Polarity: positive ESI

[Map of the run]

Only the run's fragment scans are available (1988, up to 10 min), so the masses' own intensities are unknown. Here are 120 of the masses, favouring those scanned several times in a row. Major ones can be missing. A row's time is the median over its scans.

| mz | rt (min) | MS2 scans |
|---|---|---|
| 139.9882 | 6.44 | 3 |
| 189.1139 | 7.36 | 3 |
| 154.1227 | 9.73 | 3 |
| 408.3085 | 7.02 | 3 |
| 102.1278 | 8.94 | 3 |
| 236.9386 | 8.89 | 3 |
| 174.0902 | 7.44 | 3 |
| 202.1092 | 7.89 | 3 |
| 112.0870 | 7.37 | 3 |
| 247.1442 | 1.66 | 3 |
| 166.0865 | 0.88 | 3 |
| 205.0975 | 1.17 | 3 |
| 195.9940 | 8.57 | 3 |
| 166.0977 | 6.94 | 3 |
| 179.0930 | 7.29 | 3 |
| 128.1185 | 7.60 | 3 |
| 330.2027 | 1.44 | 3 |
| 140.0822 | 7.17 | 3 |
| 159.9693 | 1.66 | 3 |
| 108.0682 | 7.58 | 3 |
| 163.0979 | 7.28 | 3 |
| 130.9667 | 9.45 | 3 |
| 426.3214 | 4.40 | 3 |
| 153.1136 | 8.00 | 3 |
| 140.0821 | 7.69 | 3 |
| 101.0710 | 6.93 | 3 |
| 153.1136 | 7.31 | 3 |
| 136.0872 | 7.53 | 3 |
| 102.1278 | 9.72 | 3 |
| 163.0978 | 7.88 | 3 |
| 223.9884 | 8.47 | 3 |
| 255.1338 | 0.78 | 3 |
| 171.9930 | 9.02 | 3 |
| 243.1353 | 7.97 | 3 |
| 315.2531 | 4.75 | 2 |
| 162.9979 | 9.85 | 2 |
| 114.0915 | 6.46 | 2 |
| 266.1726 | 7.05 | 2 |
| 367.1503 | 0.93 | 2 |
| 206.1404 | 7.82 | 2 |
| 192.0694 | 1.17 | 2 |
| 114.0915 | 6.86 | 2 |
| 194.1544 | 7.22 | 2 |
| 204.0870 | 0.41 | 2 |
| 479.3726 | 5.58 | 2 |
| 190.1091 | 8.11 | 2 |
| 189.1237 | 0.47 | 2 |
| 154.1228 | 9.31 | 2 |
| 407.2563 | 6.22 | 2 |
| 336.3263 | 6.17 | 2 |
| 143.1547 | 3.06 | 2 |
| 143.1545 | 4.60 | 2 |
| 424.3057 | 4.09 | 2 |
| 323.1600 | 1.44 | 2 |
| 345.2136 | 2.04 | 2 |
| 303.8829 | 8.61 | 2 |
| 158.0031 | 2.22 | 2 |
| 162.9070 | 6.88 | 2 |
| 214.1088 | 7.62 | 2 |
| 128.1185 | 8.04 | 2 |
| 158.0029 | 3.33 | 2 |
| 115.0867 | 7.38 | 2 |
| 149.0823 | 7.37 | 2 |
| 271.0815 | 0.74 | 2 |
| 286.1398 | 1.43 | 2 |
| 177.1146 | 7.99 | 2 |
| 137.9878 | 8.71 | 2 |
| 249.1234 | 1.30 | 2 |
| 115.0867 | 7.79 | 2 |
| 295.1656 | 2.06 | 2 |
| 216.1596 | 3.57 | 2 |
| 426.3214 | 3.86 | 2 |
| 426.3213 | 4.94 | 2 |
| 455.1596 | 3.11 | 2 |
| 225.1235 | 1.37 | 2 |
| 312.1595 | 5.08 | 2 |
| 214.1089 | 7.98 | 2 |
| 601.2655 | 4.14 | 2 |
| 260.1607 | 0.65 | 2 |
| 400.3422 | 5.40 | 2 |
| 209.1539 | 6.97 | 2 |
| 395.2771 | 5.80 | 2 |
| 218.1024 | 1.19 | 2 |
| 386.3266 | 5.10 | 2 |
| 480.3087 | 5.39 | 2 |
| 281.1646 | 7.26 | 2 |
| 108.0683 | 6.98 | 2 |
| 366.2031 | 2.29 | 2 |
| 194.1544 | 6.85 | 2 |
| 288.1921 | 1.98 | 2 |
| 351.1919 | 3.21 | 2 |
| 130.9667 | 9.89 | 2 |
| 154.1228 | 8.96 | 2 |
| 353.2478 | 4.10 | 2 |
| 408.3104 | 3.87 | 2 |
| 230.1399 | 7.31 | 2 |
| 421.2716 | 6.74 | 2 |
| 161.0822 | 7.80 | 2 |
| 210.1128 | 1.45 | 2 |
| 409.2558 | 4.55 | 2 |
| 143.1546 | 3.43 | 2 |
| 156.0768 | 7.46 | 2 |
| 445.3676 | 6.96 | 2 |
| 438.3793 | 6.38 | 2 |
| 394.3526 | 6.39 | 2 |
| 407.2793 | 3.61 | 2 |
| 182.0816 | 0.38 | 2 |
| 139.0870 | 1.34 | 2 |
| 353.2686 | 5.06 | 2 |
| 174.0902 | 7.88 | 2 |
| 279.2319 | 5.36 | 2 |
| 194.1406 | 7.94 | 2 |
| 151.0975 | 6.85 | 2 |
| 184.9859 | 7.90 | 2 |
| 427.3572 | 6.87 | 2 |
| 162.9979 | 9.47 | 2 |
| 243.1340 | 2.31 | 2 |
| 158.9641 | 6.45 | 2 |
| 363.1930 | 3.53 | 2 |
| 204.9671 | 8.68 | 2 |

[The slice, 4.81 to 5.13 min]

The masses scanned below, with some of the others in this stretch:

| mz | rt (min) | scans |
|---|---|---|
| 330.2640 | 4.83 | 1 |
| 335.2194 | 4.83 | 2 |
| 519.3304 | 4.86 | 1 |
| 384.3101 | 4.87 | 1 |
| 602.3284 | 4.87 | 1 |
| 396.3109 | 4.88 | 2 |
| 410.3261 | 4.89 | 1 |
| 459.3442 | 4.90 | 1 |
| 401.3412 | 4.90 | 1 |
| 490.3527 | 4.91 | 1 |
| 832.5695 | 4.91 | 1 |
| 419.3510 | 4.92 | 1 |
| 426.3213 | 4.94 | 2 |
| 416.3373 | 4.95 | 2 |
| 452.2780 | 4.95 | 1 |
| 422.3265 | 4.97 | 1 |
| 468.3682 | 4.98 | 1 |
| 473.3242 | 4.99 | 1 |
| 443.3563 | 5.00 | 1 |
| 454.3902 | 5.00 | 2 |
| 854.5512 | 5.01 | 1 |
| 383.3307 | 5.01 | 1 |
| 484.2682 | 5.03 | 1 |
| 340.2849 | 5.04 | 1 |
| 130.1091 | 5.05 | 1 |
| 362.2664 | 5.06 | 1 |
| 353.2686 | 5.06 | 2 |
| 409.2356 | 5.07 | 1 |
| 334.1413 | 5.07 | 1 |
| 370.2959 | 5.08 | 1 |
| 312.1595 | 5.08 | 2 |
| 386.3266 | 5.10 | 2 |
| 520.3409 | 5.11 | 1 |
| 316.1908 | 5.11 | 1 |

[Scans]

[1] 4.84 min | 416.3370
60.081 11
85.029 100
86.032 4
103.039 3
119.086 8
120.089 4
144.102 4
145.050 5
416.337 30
[M+H]+ of CAR 16:0;O, C23H45NO5 (rule-based lipid annotation).
Fragment ions: 60.081 C3H10N+ | 85.029 C4H5O2+ | 119.086 C9H11+ | 145.050 C6H9O4+ | 416.337 precursor

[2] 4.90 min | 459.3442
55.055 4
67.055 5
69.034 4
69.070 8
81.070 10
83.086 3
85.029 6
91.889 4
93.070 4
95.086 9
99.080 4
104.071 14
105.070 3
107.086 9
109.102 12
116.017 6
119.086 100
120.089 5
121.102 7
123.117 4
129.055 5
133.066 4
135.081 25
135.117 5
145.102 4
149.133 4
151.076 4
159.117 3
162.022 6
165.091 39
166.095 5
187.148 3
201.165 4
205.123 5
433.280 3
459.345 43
Ion C27H48NaO4+, likely [M+Na]+ of C27H48O4; structure open. Another ion of the same compound would help confirm this. (p = 0.91).
Fragment ions: 67.055 C5H7+ | 69.034 C4H5O+ | 69.070 C5H9+ | 81.070 C6H9+ | 85.029 C4H5O2+ | 93.070 C7H9+ | 95.086 C7H11+ | 107.086 C8H11+ | 109.102 C8H13+ | 119.086 C9H11+ | 121.102 C9H13+ | 129.055 C6H9O3+ | 135.081 C9H11O+ | 135.117 C10H15+ | 145.102 C11H13+ | 165.091 C10H13O2+ | 201.165 C15H21+ | 205.123 C13H17O2+ | 459.345 precursor

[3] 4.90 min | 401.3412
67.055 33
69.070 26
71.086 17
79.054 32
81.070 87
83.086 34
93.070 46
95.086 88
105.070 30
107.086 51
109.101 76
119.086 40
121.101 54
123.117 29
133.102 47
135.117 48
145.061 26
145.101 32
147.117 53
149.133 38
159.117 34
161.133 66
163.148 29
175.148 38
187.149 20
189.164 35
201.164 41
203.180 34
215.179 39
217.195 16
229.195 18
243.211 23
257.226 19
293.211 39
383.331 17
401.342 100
Composition C27H45O2+; not identified further. (p = 0.99).
Fragment ions: 67.055 C5H7+ | 69.070 C5H9+ | 71.086 C5H11+ | 79.054 C6H7+ | 81.070 C6H9+ | 83.086 C6H11+ | 93.070 C7H9+ | 95.086 C7H11+ | 105.070 C8H9+ | 107.086 C8H11+ | 109.101 C8H13+ | 119.086 C9H11+ | 121.101 C9H13+ | 123.117 C9H15+ | 133.102 C10H13+ | 135.117 C10H15+ | 145.101 C11H13+ | 147.117 C11H15+ | 149.133 C11H17+ | 159.117 C12H15+ | 161.133 C12H17+ | 163.148 C12H19+ | 175.148 C13H19+ | 187.149 C14H19+ | 189.164 C14H21+ | 201.164 C15H21+ | 203.180 C15H23+ loss of C12H22O2 | 215.179 C16H23+ loss of C11H22O2 | 217.195 C16H25+ loss of C11H20O2 | 229.195 C17H25+ loss of C10H20O2 | 243.211 C18H27+ loss of C9H18O2 | 257.226 C19H29+ loss of C8H16O2 | 383.331 C27H43O+ loss of H2O | 401.342 precursor

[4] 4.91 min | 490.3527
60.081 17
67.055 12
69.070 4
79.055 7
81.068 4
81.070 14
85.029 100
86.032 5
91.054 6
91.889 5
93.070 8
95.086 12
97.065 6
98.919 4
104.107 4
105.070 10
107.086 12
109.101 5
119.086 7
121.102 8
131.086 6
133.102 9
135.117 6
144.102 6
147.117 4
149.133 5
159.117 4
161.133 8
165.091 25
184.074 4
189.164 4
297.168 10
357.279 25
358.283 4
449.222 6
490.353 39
Tentatively the lipid CAR 22:5;O (C29H47NO5, [M+H]+). (p = 0.79).
Fragment ions: 60.081 C3H10N+ | 67.055 C5H7+ | 69.070 C5H9+ | 79.055 C6H7+ | 81.070 C6H9+ | 85.029 C4H5O2+ | 91.054 C7H7+ | 93.070 C7H9+ | 95.086 C7H11+ | 97.065 C6H9O+ | 104.107 C5H14NO+ | 105.070 C8H9+ | 107.086 C8H11+ | 109.101 C8H13+ | 119.086 C9H11+ | 121.102 C9H13+ | 131.086 C10H11+ | 133.102 C10H13+ | 135.117 C10H15+ | 144.102 C7H14NO2+ | 147.117 C11H15+ | 149.133 C11H17+ | 161.133 C12H17+ | 165.091 C10H13O2+ | 357.279 C24H37O2+ loss of C5H11NO3 | 490.353 precursor

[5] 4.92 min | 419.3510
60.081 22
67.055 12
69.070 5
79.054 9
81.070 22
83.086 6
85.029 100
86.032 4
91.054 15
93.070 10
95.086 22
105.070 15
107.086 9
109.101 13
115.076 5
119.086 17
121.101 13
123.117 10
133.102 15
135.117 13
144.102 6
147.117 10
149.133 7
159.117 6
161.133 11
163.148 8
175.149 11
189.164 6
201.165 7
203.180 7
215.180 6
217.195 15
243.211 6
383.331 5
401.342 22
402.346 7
Composition C27H47O3+; not identified further. (p = 1.00).
Fragment ions: 67.055 C5H7+ | 69.070 C5H9+ | 79.054 C6H7+ | 81.070 C6H9+ | 83.086 C6H11+ | 85.029 C4H5O2+ | 91.054 C7H7+ | 93.070 C7H9+ | 95.086 C7H11+ | 105.070 C8H9+ | 107.086 C8H11+ | 109.101 C8H13+ | 115.076 C6H11O2+ | 119.086 C9H11+ | 121.101 C9H13+ | 123.117 C9H15+ | 133.102 C10H13+ | 135.117 C10H15+ | 147.117 C11H15+ | 149.133 C11H17+ | 159.117 C12H15+ | 161.133 C12H17+ | 163.148 C12H19+ | 175.149 C13H19+ | 189.164 C14H21+ | 201.165 C15H21+ | 203.180 C15H23+ | 215.180 C16H23+ | 217.195 C16H25+ | 243.211 C18H27+ loss of C9H20O3 | 383.331 C27H43O+ loss of 2 H2O | 401.342 C27H45O2+ loss of H2O

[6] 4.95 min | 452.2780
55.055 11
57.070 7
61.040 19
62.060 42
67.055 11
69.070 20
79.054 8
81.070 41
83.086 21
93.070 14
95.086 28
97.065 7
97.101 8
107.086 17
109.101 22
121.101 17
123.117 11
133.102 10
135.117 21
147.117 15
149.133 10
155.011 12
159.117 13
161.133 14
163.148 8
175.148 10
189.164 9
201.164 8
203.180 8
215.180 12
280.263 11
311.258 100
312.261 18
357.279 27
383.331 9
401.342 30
lysophosphatidylethanolamine; LPE 16:1; C21H42NO7P; [M+H]+.
Fragment ions: 55.055 C4H7+ | 57.070 C4H9+ | 62.060 C2H8NO+ | 67.055 C5H7+ | 69.070 C5H9+ | 79.054 C6H7+ | 81.070 C6H9+ | 83.086 C6H11+ | 93.070 C7H9+ | 95.086 C7H11+ | 97.065 C6H9O+ | 97.101 C7H13+ | 107.086 C8H11+ | 109.101 C8H13+ | 121.101 C9H13+ | 123.117 C9H15+ | 133.102 C10H13+ | 135.117 C10H15+ | 147.117 C11H15+ | 149.133 C11H17+ | 155.011 C3H8O5P+ | 159.117 C12H15+ | 161.133 C12H17+ | 163.148 C12H19+ | 175.148 C13H19+ | 189.164 C14H21+ | 201.164 C15H21+ | 203.180 C15H23+ | 215.180 C16H23+ | 280.263 C18H34NO+ loss of C3H9O6P | 311.258 C19H35O3+ loss of C2H8NO4P

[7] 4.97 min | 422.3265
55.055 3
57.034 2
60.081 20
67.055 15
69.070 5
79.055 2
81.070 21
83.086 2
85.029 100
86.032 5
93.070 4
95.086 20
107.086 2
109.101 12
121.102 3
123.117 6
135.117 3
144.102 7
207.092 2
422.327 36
acylcarnitine; CAR 18:3; C25H43NO4; [M+H]+.
Fragment ions: 60.081 C3H10N+ | 67.055 C5H7+ | 69.070 C5H9+ | 81.070 C6H9+ | 85.029 C4H5O2+ | 95.086 C7H11+ | 109.101 C8H13+ | 123.117 C9H15+ | 144.102 C7H14NO2+ | 422.327 precursor

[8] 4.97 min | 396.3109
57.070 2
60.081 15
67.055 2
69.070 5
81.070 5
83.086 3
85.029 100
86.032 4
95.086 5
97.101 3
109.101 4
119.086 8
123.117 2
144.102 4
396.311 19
Composition C23H42NO4+; not identified further. (p = 1.00). Class: Fatty Acyls.
Fragment ions: 60.081 C3H10N+ | 69.070 C5H9+ | 81.070 C6H9+ | 85.029 C4H5O2+ | 95.086 C7H11+ | 119.086 C9H11+ | 144.102 C7H14NO2+ | 396.311 precursor

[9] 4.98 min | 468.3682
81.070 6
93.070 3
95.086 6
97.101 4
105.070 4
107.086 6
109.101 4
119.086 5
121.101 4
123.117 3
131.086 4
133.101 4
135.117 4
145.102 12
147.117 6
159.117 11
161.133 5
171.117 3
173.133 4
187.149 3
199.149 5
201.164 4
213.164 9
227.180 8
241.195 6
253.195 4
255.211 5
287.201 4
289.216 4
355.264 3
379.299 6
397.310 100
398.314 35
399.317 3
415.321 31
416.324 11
Putatively trihydroxycholestanoic acid (C27H46O5, [M+NH4]+): CC(CCCC(C)C1CCC2C3C(O)CC4CC(O)CCC4(C)C3CC(O)C12C)C(=O)O.
Fragment ions: 81.070 C6H9+ | 93.070 C7H9+ | 95.086 C7H11+ | 97.101 C7H13+ | 105.070 C8H9+ | 107.086 C8H11+ | 109.101 C8H13+ | 119.086 C9H11+ | 121.101 C9H13+ | 123.117 C9H15+ | 131.086 C10H11+ | 133.101 C10H13+ | 135.117 C10H15+ | 145.102 C11H13+ | 147.117 C11H15+ | 159.117 C12H15+ | 161.133 C12H17+ | 171.117 C13H15+ | 173.133 C13H17+ | 187.149 C14H19+ | 199.149 C15H19+ | 201.164 C15H21+ | 213.164 C16H21+ | 227.180 C17H23+ | 241.195 C18H25+ | 253.195 C19H25+ | 255.211 C19H27+ | 379.299 C27H39O+ | 397.310 C27H41O2+ | 415.321 C27H43O3+ loss of 2 H2O + NH3

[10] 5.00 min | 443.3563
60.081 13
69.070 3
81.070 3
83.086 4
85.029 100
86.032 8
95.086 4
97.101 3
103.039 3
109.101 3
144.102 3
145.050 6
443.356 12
Low-mass fragments fit 145.050 C6H9O4+, 85.029 C4H5O2+, 60.081 C3H10N+. No confident formula. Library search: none.

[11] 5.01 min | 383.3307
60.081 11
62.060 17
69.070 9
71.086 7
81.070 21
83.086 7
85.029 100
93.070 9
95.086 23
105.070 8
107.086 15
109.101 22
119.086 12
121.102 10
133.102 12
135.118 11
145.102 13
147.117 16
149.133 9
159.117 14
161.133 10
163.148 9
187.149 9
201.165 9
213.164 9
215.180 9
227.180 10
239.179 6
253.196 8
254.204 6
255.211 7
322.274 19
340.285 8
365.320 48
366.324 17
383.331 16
Composition C27H43O+; not identified further. (p = 1.00).
Fragment ions: 69.070 C5H9+ | 71.086 C5H11+ | 81.070 C6H9+ | 83.086 C6H11+ | 93.070 C7H9+ | 95.086 C7H11+ | 105.070 C8H9+ | 107.086 C8H11+ | 109.101 C8H13+ | 119.086 C9H11+ | 121.102 C9H13+ | 133.102 C10H13+ | 135.118 C10H15+ | 145.102 C11H13+ | 147.117 C11H15+ | 149.133 C11H17+ | 159.117 C12H15+ | 161.133 C12H17+ | 163.148 C12H19+ | 187.149 C14H19+ loss of C13H24O | 201.165 C15H21+ loss of C12H22O | 213.164 C16H21+ loss of C11H22O | 215.180 C16H23+ loss of C11H20O | 227.180 C17H23+ loss of C10H20O | 239.179 C18H23+ loss of C9H20O | 253.196 C19H25+ loss of C8H18O | 255.211 C19H27+ loss of C8H16O | 365.320 C27H41+ loss of H2O | 383.331 precursor

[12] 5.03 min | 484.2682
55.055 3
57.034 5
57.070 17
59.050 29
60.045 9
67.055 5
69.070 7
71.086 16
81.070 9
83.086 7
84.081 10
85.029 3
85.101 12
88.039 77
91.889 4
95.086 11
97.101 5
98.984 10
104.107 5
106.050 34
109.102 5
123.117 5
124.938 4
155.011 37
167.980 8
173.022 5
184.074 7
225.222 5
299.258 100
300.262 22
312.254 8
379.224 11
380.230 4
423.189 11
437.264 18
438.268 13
Tentatively the lipid LPS 15:0 (C21H42NO9P, [M+H]+). (p = 0.58).
Fragment ions: 57.034 C3H5O+ | 57.070 C4H9+ | 59.050 C3H7O+ | 60.045 C2H6NO+ | 67.055 C5H7+ | 69.070 C5H9+ | 71.086 C5H11+ | 81.070 C6H9+ | 83.086 C6H11+ | 84.081 C5H10N+ | 85.101 C6H13+ | 88.039 C3H6NO2+ | 95.086 C7H11+ | 97.101 C7H13+ | 98.984 H4O4P+ | 104.107 C5H14NO+ | 106.050 C3H8NO3+ | 109.102 C8H13+ | 123.117 C9H15+ | 155.011 C3H8O5P+ | 173.022 C3H10O6P+ | 184.074 C5H15NO4P+ | 225.222 C15H29O+ | 299.258 C18H35O3+ loss of C3H8NO6P | 312.254 C18H34NO3+ loss of C3H9O6P | 379.224 C18H36O6P+ loss of C3H7NO3

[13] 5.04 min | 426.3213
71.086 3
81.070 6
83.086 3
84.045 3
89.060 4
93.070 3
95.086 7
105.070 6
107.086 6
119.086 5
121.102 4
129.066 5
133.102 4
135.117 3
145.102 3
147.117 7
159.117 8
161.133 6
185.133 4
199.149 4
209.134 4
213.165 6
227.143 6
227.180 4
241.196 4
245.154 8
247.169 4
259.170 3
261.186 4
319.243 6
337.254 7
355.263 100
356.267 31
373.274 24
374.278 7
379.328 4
cholic acid, CC(CCC(=O)O)C1CCC2C3C(O)CC4CC(O)CCC4(C)C3CC(O)C12C or a close isomer (C24H40O5, [M+NH4]+). (p = 0.99). Class: Steroids and steroid derivatives.
Chance of each structure for C24H40O5 [M+NH4]+: 0.45 cholic acid, CC(CCC(=O)O)C1CCC2C3C(O)CC4CC(O)CCC4(C)C3CC(O)C12C | 0.10 Muricholic acid, CC(CCC(=O)O)C1CCC2C3C(O)C(O)C4CC(O)CCC4(C)C3CCC12C | 0.07 CC(CCC(=O)O)C1C(O)CC2C3C(O)CC4CCCCC4(C)C3CC(O)C21C | 0.05 CC(CCC(=O)O)C1CC(O)C2C3CCC4CC(O)CCC4(C)C3C(O)CC12C | 0.04 1,3,12-Trihydroxycholan-24-oic acid, CC(CCC(=O)O)C1CCC2C3CCC4CC(O)CC(O)C4(C)C3CC(O)C12C | 0.29 not listed
Fragment ions: 81.070 C6H9+ | 95.086 C7H11+ | 105.070 C8H9+ | 107.086 C8H11+ | 119.086 C9H11+ | 121.102 C9H13+ | 133.102 C10H13+ | 147.117 C11H15+ | 159.117 C12H15+ | 161.133 C12H17+ | 199.149 C15H19+ | 213.165 C16H21+ | 227.143 C16H19O+ | 227.180 C17H23+ | 337.254 C24H33O+ | 355.263 C24H35O2+ | 373.274 C24H37O3+ loss of 2 H2O + NH3

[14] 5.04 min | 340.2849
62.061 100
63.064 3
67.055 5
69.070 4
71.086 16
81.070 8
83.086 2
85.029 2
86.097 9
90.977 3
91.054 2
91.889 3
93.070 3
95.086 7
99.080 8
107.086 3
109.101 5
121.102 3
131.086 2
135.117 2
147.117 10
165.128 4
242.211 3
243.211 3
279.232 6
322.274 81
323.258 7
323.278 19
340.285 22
Ion C20H38NO3+, likely [M+H]+ of C20H37NO3; structure open. (p = 0.92).
Fragment ions: 62.061 C2H8NO+ | 67.055 C5H7+ | 69.070 C5H9+ | 71.086 C5H11+ | 81.070 C6H9+ | 86.097 C5H12N+ | 95.086 C7H11+ | 99.080 C6H11O+ | 109.101 C8H13+ | 147.117 C11H15+ | 279.232 C18H31O2+ loss of C2H7NO | 322.274 C20H36NO2+ loss of H2O | 323.258 C20H35O3+ loss of NH3 | 340.285 precursor

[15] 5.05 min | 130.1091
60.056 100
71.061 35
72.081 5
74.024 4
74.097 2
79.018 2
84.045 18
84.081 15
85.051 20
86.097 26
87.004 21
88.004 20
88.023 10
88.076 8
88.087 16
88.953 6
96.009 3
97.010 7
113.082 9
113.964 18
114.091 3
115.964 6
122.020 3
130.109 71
Ion C4H12N5+, likely [M+H]+ of C4H11N5; structure open. (p = 0.98). Class: Organonitrogen compounds.
Fragment ions: 71.061 C3H7N2+ loss of CH5N3 | 88.087 C3H10N3+ loss of CH2N2 | 113.082 C4H9N4+ loss of NH3 | 130.109 precursor

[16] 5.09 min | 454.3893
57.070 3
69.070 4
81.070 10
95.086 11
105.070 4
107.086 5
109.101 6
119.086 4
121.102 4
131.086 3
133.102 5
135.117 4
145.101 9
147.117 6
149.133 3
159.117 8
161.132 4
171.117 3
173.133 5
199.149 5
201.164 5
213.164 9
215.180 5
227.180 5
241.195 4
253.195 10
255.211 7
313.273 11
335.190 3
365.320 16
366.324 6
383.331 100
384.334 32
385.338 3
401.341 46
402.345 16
5beta-cholestane-3alpha,7alpha,12alpha,26-tetrol, CC(CO)CCCC(C)C1CCC2C3C(O)CC4CC(O)CCC4(C)C3CC(O)C12C or a close isomer (C27H48O4, [M+NH4]+). (p = 0.92).
Chance of each structure for C27H48O4 [M+NH4]+: 0.42 5beta-cholestane-3alpha,7alpha,12alpha,26-tetrol, CC(CO)CCCC(C)C1CCC2C3C(O)CC4CC(O)CCC4(C)C3CC(O)C12C | 0.05 5beta-Cholestane-3alpha,7alpha,12alpha,23-tetrol, CC(C)CC(O)CC(C)C1CCC2C3C(O)CC4CC(O)CCC4(C)C3CC(O)C12C | 0.04 Cholestane-3,7,12,25-tetrol, CC(CCCC(C)(C)O)C1CCC2C3C(O)CC4CC(O)CCC4(C)C3CC(O)C12C | 0.04 5alpha-Cholestane-3alpha,7alpha,16alpha,26-tetrol, CC(CO)CCCC(C)C1C(O)CC2C3C(O)CC4CC(O)CCC4(C)C3CCC21C | 0.03 5beta-cholestane-3alpha,7alpha,12alpha,24-tetrol, CC(C)C(O)CCC(C)C1CCC2C3C(O)CC4CC(O)CCC4(C)C3CC(O)C12C | 0.42 not listed
Fragment ions: 69.070 C5H9+ | 81.070 C6H9+ | 95.086 C7H11+ | 107.086 C8H11+ | 109.101 C8H13+ | 119.086 C9H11+ | 121.102 C9H13+ | 133.102 C10H13+ | 135.117 C10H15+ | 145.101 C11H13+ | 147.117 C11H15+ | 159.117 C12H15+ | 161.132 C12H17+ | 173.133 C13H17+ | 199.149 C15H19+ | 201.164 C15H21+ | 213.164 C16H21+ | 215.180 C16H23+ | 227.180 C17H23+ | 241.195 C18H25+ | 313.273 C19H37O3+ loss of C8H15NO | 365.320 C27H41+ | 383.331 C27H43O+ | 401.341 C27H45O2+ loss of 2 H2O + NH3

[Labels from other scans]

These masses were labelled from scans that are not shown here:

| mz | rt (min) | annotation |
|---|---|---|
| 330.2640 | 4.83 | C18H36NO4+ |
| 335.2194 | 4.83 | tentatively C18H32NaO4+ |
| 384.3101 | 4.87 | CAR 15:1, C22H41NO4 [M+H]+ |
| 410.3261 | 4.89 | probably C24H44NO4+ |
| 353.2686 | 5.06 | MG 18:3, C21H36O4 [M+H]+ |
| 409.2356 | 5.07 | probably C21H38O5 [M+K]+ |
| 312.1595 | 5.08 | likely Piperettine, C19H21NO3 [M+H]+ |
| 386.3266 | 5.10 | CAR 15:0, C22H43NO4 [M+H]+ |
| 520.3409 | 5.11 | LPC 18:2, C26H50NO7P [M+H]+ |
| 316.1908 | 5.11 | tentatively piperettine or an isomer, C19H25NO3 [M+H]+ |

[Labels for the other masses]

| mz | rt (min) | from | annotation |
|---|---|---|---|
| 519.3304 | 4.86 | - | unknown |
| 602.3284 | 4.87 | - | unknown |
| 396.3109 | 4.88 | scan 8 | C23H42NO4+ |
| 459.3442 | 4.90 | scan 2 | probably C27H48O4 [M+Na]+ |
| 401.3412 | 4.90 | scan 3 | C27H45O2+ |
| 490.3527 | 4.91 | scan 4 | tentatively CAR 22:5;O, C29H47NO5 [M+H]+ |
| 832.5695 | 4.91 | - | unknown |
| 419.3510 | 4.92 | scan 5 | C27H47O3+ |
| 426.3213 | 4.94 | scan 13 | cholic acid or an isomer, C24H40O5 [M+NH4]+ |
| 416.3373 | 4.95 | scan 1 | CAR 16:0;O, C23H45NO5 [M+H]+ |
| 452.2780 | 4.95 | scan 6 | LPE 16:1, C21H42NO7P [M+H]+ |
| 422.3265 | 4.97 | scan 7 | CAR 18:3, C25H43NO4 [M+H]+ |
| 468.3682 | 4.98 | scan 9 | putatively trihydroxycholestanoic acid, C27H46O5 [M+NH4]+ |
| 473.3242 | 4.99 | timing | probably [M+Na]+ of the molecule that gives 468.3682 (putatively trihydroxycholestanoic acid) |
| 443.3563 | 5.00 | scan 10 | unknown |
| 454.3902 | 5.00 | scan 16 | 5beta-cholestane-3alpha,7alpha,12alpha,26-tetrol or an isomer, C27H48O4 [M+NH4]+ |
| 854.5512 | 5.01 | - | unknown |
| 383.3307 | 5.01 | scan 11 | C27H43O+ |
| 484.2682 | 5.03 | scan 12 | tentatively LPS 15:0, C21H42NO9P [M+H]+ |
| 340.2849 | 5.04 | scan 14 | probably C20H37NO3 [M+H]+ |
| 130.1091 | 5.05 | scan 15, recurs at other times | probably C4H11N5 [M+H]+ (perhaps background, or a peak's tail) |
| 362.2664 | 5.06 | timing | probably [M+Na]+ of the molecule that gives 340.2849 (C20H37NO3) |
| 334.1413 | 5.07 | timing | probably [M+Na]+ of the molecule that gives 312.1595 (likely Piperettine) |
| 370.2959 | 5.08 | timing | probably [M+NH4]+ of the molecule that gives 353.2686 (MG 18:3) |

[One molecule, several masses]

- At 4.98 min, 2 masses probably come from one molecule, putatively trihydroxycholestanoic acid (C27H46O5): 468.3682 [M+NH4]+ and 473.3242 [M+Na]+.
- At 5.04 min, 2 masses probably come from one molecule, C20H37NO3: 340.2849 [M+H]+ and 362.2664 [M+Na]+.
- At 5.06 min, 2 masses probably come from one molecule, MG 18:3 (C21H36O4): 353.2686 [M+H]+ and 370.2959 [M+NH4]+.
- At 5.08 min, 2 masses probably come from one molecule, likely Piperettine (C19H21NO3): 312.1595 [M+H]+ and 334.1413 [M+Na]+.